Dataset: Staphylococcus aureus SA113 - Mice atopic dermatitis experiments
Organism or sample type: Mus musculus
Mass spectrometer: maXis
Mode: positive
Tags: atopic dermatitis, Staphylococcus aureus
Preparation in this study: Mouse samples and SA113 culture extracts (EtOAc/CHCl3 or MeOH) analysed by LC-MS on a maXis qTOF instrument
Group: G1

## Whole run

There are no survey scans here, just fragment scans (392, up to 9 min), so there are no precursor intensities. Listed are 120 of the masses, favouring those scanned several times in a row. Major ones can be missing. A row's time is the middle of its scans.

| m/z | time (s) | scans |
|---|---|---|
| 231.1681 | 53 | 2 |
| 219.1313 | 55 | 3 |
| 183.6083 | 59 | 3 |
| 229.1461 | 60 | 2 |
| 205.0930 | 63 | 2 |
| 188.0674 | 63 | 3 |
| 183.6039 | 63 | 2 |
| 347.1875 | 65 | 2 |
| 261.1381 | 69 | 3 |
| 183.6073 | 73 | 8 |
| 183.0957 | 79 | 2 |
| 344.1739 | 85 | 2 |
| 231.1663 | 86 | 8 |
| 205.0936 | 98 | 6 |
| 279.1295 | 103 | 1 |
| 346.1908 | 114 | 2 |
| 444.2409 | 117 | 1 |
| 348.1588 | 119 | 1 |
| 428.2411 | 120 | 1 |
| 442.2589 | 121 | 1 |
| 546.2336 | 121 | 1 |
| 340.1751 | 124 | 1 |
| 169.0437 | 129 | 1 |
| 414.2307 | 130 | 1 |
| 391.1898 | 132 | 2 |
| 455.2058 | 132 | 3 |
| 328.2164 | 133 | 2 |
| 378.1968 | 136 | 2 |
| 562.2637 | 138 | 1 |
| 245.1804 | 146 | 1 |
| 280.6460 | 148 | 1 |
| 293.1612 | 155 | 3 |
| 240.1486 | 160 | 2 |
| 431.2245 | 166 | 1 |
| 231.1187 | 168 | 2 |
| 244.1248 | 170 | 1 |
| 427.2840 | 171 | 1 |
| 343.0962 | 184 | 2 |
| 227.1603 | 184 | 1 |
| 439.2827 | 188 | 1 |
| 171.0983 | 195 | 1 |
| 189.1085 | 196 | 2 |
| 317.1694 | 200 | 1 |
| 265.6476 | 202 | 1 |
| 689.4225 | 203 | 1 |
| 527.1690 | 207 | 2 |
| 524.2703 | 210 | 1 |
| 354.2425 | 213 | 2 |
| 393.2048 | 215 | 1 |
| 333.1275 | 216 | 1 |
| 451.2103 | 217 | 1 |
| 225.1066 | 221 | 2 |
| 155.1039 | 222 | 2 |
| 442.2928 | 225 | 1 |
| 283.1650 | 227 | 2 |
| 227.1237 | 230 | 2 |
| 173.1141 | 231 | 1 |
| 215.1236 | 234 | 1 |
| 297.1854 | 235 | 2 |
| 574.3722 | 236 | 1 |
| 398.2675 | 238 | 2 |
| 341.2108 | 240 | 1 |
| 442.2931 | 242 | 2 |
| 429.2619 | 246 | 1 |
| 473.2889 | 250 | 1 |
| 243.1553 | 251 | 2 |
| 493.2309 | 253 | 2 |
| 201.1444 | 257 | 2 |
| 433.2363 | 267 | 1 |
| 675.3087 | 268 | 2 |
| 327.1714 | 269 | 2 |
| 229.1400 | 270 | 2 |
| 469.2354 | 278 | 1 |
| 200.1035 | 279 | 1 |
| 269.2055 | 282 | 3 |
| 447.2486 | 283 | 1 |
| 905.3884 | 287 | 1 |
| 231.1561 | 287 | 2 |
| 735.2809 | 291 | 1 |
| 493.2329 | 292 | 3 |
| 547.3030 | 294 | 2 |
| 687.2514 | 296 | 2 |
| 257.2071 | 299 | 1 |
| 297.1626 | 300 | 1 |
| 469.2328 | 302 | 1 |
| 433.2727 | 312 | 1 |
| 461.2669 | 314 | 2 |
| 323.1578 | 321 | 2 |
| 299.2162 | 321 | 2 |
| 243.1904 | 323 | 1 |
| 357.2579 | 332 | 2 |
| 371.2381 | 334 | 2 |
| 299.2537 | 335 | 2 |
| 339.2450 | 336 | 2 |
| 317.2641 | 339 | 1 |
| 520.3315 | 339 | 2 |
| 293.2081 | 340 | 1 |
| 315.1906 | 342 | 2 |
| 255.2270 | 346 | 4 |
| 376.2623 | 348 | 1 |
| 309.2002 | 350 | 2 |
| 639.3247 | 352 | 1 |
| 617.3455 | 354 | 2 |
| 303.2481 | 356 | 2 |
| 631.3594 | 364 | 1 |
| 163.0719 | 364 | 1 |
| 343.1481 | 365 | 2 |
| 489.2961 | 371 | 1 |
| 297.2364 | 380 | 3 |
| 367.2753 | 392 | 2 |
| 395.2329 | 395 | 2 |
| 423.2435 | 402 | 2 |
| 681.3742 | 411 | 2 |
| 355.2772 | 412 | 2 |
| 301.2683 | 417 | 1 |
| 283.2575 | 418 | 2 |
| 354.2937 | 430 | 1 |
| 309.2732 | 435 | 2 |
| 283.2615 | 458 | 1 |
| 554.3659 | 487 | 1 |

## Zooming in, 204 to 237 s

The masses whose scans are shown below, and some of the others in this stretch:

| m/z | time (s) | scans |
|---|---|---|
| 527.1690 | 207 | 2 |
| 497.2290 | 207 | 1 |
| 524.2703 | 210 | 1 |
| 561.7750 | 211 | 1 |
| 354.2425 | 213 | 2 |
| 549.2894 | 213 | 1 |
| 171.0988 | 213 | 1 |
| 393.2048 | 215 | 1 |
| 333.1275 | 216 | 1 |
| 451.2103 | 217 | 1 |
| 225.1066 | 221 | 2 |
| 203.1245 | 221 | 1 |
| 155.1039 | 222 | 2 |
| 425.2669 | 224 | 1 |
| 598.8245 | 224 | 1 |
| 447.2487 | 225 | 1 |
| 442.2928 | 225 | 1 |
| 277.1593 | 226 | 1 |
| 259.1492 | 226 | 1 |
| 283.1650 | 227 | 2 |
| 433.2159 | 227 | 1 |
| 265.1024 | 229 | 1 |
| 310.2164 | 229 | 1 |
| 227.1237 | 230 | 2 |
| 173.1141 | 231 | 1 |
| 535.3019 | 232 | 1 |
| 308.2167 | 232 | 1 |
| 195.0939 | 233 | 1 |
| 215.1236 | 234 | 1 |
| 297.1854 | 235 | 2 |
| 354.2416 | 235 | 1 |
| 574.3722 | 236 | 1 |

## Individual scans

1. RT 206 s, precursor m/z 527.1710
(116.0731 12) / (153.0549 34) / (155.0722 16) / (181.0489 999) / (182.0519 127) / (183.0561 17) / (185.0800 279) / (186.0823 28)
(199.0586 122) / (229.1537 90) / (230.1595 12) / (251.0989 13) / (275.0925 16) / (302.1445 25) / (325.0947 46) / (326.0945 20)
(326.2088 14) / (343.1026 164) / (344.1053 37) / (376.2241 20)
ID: Tentatively COc1cc(C(=O)OCC2OC(Oc3cc(OC)c(OC)c(OC)c3)C(O)C(O)C2O)cc(OC)c1O or a related isomer (C24H30O13, [M+H]+). Likely class: Tannins.
Fragment ions:
343.1026 = C15H19O9+
325.0947 = C15H17O8+
199.0586 = C9H11O5+
185.0800 = C9H13O4+
181.0489 = C9H9O4+
Structure candidates for C24H30O13 [M+H]+, most likely first:
0.12 COc1cc(C(=O)OCC2OC(Oc3cc(OC)c(OC)c(OC)c3)C(O)C(O)C2O)cc(OC)c1O
0.04 COc1cc(OC)c(OC2OC(COC(=O)c3cc(OC)c(O)c(OC)c3)C(O)C(O)C2O)c(OC)c1 (in silico)
0.84 none of these

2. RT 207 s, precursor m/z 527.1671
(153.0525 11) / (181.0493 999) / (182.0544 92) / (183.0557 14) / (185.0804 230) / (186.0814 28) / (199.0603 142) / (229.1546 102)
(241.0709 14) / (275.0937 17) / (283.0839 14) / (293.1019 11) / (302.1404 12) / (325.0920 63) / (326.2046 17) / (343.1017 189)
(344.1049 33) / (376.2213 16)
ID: Tentatively COc1cc(C(=O)OCC2OC(Oc3cc(OC)c(OC)c(OC)c3)C(O)C(O)C2O)cc(OC)c1O or a related isomer (C24H30O13, [M+H]+).
Fragment ions:
343.1017 = C15H19O9+
325.0920 = C15H17O8+
199.0603 = C9H11O5+
185.0804 = C9H13O4+
181.0493 = C9H9O4+
Structure candidates for C24H30O13 [M+H]+, most likely first:
0.12 COc1cc(C(=O)OCC2OC(Oc3cc(OC)c(OC)c(OC)c3)C(O)C(O)C2O)cc(OC)c1O
0.04 COc1cc(OC)c(OC2OC(COC(=O)c3cc(OC)c(O)c(OC)c3)C(O)C(O)C2O)c(OC)c1 (in silico)
0.84 none of these

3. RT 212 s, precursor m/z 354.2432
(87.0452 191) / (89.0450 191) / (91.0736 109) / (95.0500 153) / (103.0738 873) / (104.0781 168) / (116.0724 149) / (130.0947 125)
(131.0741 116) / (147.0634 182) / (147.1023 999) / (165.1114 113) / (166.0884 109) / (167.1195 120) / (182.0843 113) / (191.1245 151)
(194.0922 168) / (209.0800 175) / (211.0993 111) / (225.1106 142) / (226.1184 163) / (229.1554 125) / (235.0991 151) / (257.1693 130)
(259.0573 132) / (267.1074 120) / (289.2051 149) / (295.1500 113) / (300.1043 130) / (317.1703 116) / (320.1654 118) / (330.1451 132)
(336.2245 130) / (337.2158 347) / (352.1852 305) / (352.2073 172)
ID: Fragments with one fitting formula: 116.0724 C5H10NO2+, 87.0452 C4H7O2+. No formula scored well. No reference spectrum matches.

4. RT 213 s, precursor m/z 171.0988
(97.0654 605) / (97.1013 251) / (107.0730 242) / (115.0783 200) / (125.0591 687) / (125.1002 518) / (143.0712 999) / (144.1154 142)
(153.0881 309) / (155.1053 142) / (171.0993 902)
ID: Neutral losses: C2H6O to 125.0591. Formula candidates: C9H15O3+, score 0.79. Assuming C9H15O3+: peaks explained: 143.0712 C7H11O3+, 125.0591 C7H9O2+, 97.1013 C7H13+, 97.0654 C6H9O+. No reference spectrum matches.

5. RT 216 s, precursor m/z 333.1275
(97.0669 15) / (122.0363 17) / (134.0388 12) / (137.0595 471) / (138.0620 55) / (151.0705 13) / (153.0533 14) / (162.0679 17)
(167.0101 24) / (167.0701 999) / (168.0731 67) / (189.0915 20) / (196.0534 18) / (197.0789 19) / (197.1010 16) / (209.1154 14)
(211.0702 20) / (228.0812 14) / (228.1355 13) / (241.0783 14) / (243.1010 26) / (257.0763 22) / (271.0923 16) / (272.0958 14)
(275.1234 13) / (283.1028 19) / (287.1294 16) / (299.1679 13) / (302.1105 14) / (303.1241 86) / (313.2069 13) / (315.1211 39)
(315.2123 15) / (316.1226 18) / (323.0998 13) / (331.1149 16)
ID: Possibly a dimer of the ion at 167.0701. No formula scored well. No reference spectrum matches.

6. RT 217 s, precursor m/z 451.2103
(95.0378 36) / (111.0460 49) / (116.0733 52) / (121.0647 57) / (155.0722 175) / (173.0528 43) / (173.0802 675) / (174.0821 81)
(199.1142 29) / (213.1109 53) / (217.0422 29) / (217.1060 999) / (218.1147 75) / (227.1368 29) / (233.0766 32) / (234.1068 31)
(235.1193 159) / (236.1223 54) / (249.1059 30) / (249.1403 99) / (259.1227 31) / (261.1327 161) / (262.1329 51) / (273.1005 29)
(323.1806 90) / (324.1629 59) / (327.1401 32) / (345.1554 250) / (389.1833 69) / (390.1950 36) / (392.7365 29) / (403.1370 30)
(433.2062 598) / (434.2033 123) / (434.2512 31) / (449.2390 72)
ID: Likely formula C20H34O11 ([M+H]+, ion C20H35O11+). A better scan would help confirm this.
Fragment ions:
433.2062 = C20H33O10+ loss of H2O
389.1833 = C18H29O9+ loss of C2H6O2
345.1554 = C16H25O8+
261.1327 = C12H21O6+
235.1193 = C10H19O6+
217.1060 = C10H17O5+
213.1109 = C11H17O4+
173.0802 = C8H13O4+
155.0722 = C8H11O3+
121.0647 = C8H9O+
Structure candidates for C20H34O11 [M+H]+, most likely first:
0.06 O=C(O)CCCCC(=O)OCCOCCOC(=O)CCCCC(=O)OCCOCCO (in silico)
0.04 O=C(CCCCC(=O)OCCOCCOC(=O)CCCCC(=O)OCCO)OCCO (in silico)
0.90 none of these

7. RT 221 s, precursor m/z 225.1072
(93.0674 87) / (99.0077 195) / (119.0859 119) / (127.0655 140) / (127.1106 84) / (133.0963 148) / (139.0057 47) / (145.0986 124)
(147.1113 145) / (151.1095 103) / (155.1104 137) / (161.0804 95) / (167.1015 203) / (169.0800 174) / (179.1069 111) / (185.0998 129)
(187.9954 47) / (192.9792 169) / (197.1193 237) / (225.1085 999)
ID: Neutral losses: C2H2O3 to 151.1095, C5H8O4 to 93.0674. Fragments with one fitting formula: 133.0963 C5H13N2O2+. No formula scored well. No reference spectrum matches.

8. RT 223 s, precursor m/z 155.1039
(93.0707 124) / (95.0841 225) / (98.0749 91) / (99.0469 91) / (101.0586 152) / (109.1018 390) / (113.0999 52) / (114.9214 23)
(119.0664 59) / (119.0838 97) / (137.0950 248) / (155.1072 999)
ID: Likely formula C9H14O2 ([M+H]+, ion C9H15O2+). Likely class: Lactones.
Fragment ions:
155.1072 = precursor
137.0950 = C9H13O+ loss of H2O
109.1018 = C8H13+ loss of CH2O2
101.0586 = C5H9O2+ loss of C4H6
95.0841 = C7H11+ loss of C2H4O2
93.0707 = C7H9+ loss of C2H6O2
Structure candidates for C9H14O2 [M+H]+, most likely first:
0.33 Octahydrocoumarin, trans-(-)-, O=C1CCC2CCCCC2O1
0.18 5-pent-1-enyloxolan-2-one, CCCC=CC1CCC(=O)O1
0.05 5-(3-methylbut-1-enyl)oxolan-2-one, CC(C)C=CC1CCC(=O)O1
0.03 5-(2,2-dimethylcyclopropyl)oxolan-2-one, CC1(C)CC1C1CCC(=O)O1
0.41 none of these

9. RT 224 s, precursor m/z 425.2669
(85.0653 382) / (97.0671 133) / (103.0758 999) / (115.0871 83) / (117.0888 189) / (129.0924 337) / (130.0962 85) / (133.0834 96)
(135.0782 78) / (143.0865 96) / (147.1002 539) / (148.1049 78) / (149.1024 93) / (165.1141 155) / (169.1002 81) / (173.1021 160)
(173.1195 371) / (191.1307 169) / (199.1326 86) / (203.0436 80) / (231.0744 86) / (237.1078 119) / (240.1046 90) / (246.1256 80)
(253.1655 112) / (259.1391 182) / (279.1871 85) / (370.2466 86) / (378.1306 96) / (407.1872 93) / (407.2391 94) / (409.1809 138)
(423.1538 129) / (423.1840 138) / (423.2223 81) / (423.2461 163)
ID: Fragments with one fitting formula: 143.0865 C11H11+, 115.0871 C5H11N2O+. No formula scored well. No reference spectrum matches.

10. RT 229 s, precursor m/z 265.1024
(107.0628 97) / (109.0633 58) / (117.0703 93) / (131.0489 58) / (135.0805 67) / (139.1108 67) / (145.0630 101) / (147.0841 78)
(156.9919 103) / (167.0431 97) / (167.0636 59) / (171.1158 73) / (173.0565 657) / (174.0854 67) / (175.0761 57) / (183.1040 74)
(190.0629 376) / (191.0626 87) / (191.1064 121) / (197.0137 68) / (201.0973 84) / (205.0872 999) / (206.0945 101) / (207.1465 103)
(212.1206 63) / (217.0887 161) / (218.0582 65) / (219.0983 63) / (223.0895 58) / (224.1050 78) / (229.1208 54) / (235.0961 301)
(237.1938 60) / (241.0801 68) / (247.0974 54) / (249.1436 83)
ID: Ion formula probably C12H18NaO5+.
Fragment ions:
235.0961 = C11H16NaO4+ loss of CH2O
219.0983 = C11H16NaO3+ loss of CH2O2
205.0872 = C12H13O3+
175.0761 = C11H11O2+
173.0565 = C9H10NaO2+ loss of C3H8O3
145.0630 = C8H10NaO+
135.0805 = C9H11O+
131.0489 = C9H7O+
117.0703 = C9H9+
109.0633 = C5H10NaO+

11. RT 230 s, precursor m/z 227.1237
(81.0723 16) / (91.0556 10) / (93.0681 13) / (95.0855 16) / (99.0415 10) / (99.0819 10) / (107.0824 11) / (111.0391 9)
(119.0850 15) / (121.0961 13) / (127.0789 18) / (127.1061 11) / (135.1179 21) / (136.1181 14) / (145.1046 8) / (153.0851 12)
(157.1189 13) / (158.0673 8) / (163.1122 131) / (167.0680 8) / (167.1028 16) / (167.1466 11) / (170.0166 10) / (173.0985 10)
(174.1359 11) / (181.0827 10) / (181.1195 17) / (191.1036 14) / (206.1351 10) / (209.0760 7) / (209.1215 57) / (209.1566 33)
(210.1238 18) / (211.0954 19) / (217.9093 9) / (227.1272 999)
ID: Neutral losses: 2 H2O to 191.1036, CH2O2 to 181.1195. Fragments with one fitting formula: 135.1179 C10H15+, 121.0961 C4H13N2O2+, 99.0819 C6H11O+. No formula scored well. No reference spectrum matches.

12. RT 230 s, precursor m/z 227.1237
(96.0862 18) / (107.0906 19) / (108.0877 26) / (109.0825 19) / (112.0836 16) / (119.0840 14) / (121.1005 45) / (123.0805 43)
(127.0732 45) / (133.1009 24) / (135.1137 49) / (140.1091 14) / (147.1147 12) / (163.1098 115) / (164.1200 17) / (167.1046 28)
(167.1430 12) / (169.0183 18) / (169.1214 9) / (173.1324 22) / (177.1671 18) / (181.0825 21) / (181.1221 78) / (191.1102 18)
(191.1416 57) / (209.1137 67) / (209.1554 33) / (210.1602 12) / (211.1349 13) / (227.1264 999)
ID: Ion formula probably C10H20NaO4+.
Fragment ions:
227.1264 = precursor
209.1137 = C10H18NaO3+ loss of H2O
181.1221 = C9H18NaO2+ loss of CH2O2
181.0825 = C8H14NaO3+ loss of C2H6O
167.1046 = C8H16NaO2+ loss of C2H4O2
163.1098 = C9H16NaO+ loss of CH2O2 + H2O
133.1009 = C10H13+
127.0732 = C5H12NaO2+
123.0805 = C8H11O+

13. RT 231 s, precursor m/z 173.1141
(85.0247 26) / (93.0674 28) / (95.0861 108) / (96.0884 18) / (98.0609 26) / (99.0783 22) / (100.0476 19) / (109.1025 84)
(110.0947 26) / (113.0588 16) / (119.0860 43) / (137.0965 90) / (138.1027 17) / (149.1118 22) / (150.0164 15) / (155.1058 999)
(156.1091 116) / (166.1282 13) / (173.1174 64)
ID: Likely formula C9H16O3 ([M+H]+, ion C9H17O3+).
Fragment ions:
173.1174 = precursor
155.1058 = C9H15O2+ loss of H2O
137.0965 = C9H13O+ loss of 2 H2O
119.0860 = C9H11+ loss of 3 H2O
109.1025 = C8H13+ loss of CH2O2 + H2O
95.0861 = C7H11+ loss of C2H6O3
Structure candidates for C9H16O3 [M+H]+, most likely first:
0.25 Hexacyclonate, O=C(O)CC1(CO)CCCCC1
0.09 6-(2-hydroxybutyl)oxan-2-one, CCC(O)CC1CCCC(=O)O1
0.08 FA 9:1+1O, O=CCCCCCCCC(=O)O
0.07 8-oxo-nonanoic acid, CC(=O)CCCCCCC(=O)O
0.51 none of these

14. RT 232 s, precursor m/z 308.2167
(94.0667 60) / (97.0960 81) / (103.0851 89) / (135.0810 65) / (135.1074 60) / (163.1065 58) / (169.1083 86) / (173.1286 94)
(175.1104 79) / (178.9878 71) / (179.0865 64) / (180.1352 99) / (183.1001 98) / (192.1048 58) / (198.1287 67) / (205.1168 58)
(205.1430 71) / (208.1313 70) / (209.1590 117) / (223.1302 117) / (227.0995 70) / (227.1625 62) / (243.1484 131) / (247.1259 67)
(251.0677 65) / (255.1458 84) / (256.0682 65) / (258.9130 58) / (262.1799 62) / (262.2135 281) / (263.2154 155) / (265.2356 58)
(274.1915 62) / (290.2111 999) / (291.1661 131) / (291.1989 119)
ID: Neutral losses: H2O to 290.2111, CH2O2 to 262.2135. Fragments with one fitting formula: 163.1065 C6H15N2O3+, 94.0667 C6H8N+. Formula candidates: C18H30NO3+, score 0.15. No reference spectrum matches.

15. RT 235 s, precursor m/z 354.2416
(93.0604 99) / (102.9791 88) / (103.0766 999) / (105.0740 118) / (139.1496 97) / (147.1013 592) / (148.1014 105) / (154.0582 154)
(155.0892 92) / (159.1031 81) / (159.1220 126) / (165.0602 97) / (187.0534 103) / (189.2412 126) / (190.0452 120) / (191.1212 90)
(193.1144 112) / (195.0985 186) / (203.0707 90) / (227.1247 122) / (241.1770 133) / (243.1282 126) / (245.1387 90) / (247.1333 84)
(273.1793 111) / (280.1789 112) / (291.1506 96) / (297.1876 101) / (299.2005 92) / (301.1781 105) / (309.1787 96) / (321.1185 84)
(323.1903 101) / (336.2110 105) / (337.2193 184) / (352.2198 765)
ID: Neutral losses: NH3 to 337.2193. Fragments with one fitting formula: 139.1496 C10H19+. No formula scored well. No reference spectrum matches.

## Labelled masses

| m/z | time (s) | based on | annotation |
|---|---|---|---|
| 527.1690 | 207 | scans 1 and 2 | tentatively COc1cc(C(=O)OCC2OC(Oc3cc(OC)c(OC)c(OC)c3)C(O)C(O)C2O)cc(OC)c1O or an isomer, C24H30O13 [M+H]+ |
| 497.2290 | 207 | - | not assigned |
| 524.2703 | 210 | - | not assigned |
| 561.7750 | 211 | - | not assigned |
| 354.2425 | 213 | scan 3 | not assigned |
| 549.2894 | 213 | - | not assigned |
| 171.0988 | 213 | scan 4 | not assigned |
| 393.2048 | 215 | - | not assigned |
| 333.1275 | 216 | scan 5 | not assigned |
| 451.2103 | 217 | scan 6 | probably C20H34O11 [M+H]+ |
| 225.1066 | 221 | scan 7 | not assigned |
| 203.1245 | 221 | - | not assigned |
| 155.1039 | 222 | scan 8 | probably C9H14O2 [M+H]+ |
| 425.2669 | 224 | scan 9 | not assigned |
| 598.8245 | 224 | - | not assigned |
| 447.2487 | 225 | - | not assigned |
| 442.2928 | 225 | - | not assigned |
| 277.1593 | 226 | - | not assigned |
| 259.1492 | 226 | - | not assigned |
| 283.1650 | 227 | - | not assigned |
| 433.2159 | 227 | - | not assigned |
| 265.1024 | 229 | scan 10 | tentatively C12H18NaO5+ |
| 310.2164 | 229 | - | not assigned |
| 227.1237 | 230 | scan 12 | tentatively C10H20NaO4+ |
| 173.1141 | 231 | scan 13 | probably C9H16O3 [M+H]+ |
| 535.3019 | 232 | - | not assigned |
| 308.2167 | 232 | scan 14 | not assigned |
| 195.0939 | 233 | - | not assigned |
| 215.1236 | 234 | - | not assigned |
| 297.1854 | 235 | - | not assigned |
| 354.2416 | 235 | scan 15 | not assigned |
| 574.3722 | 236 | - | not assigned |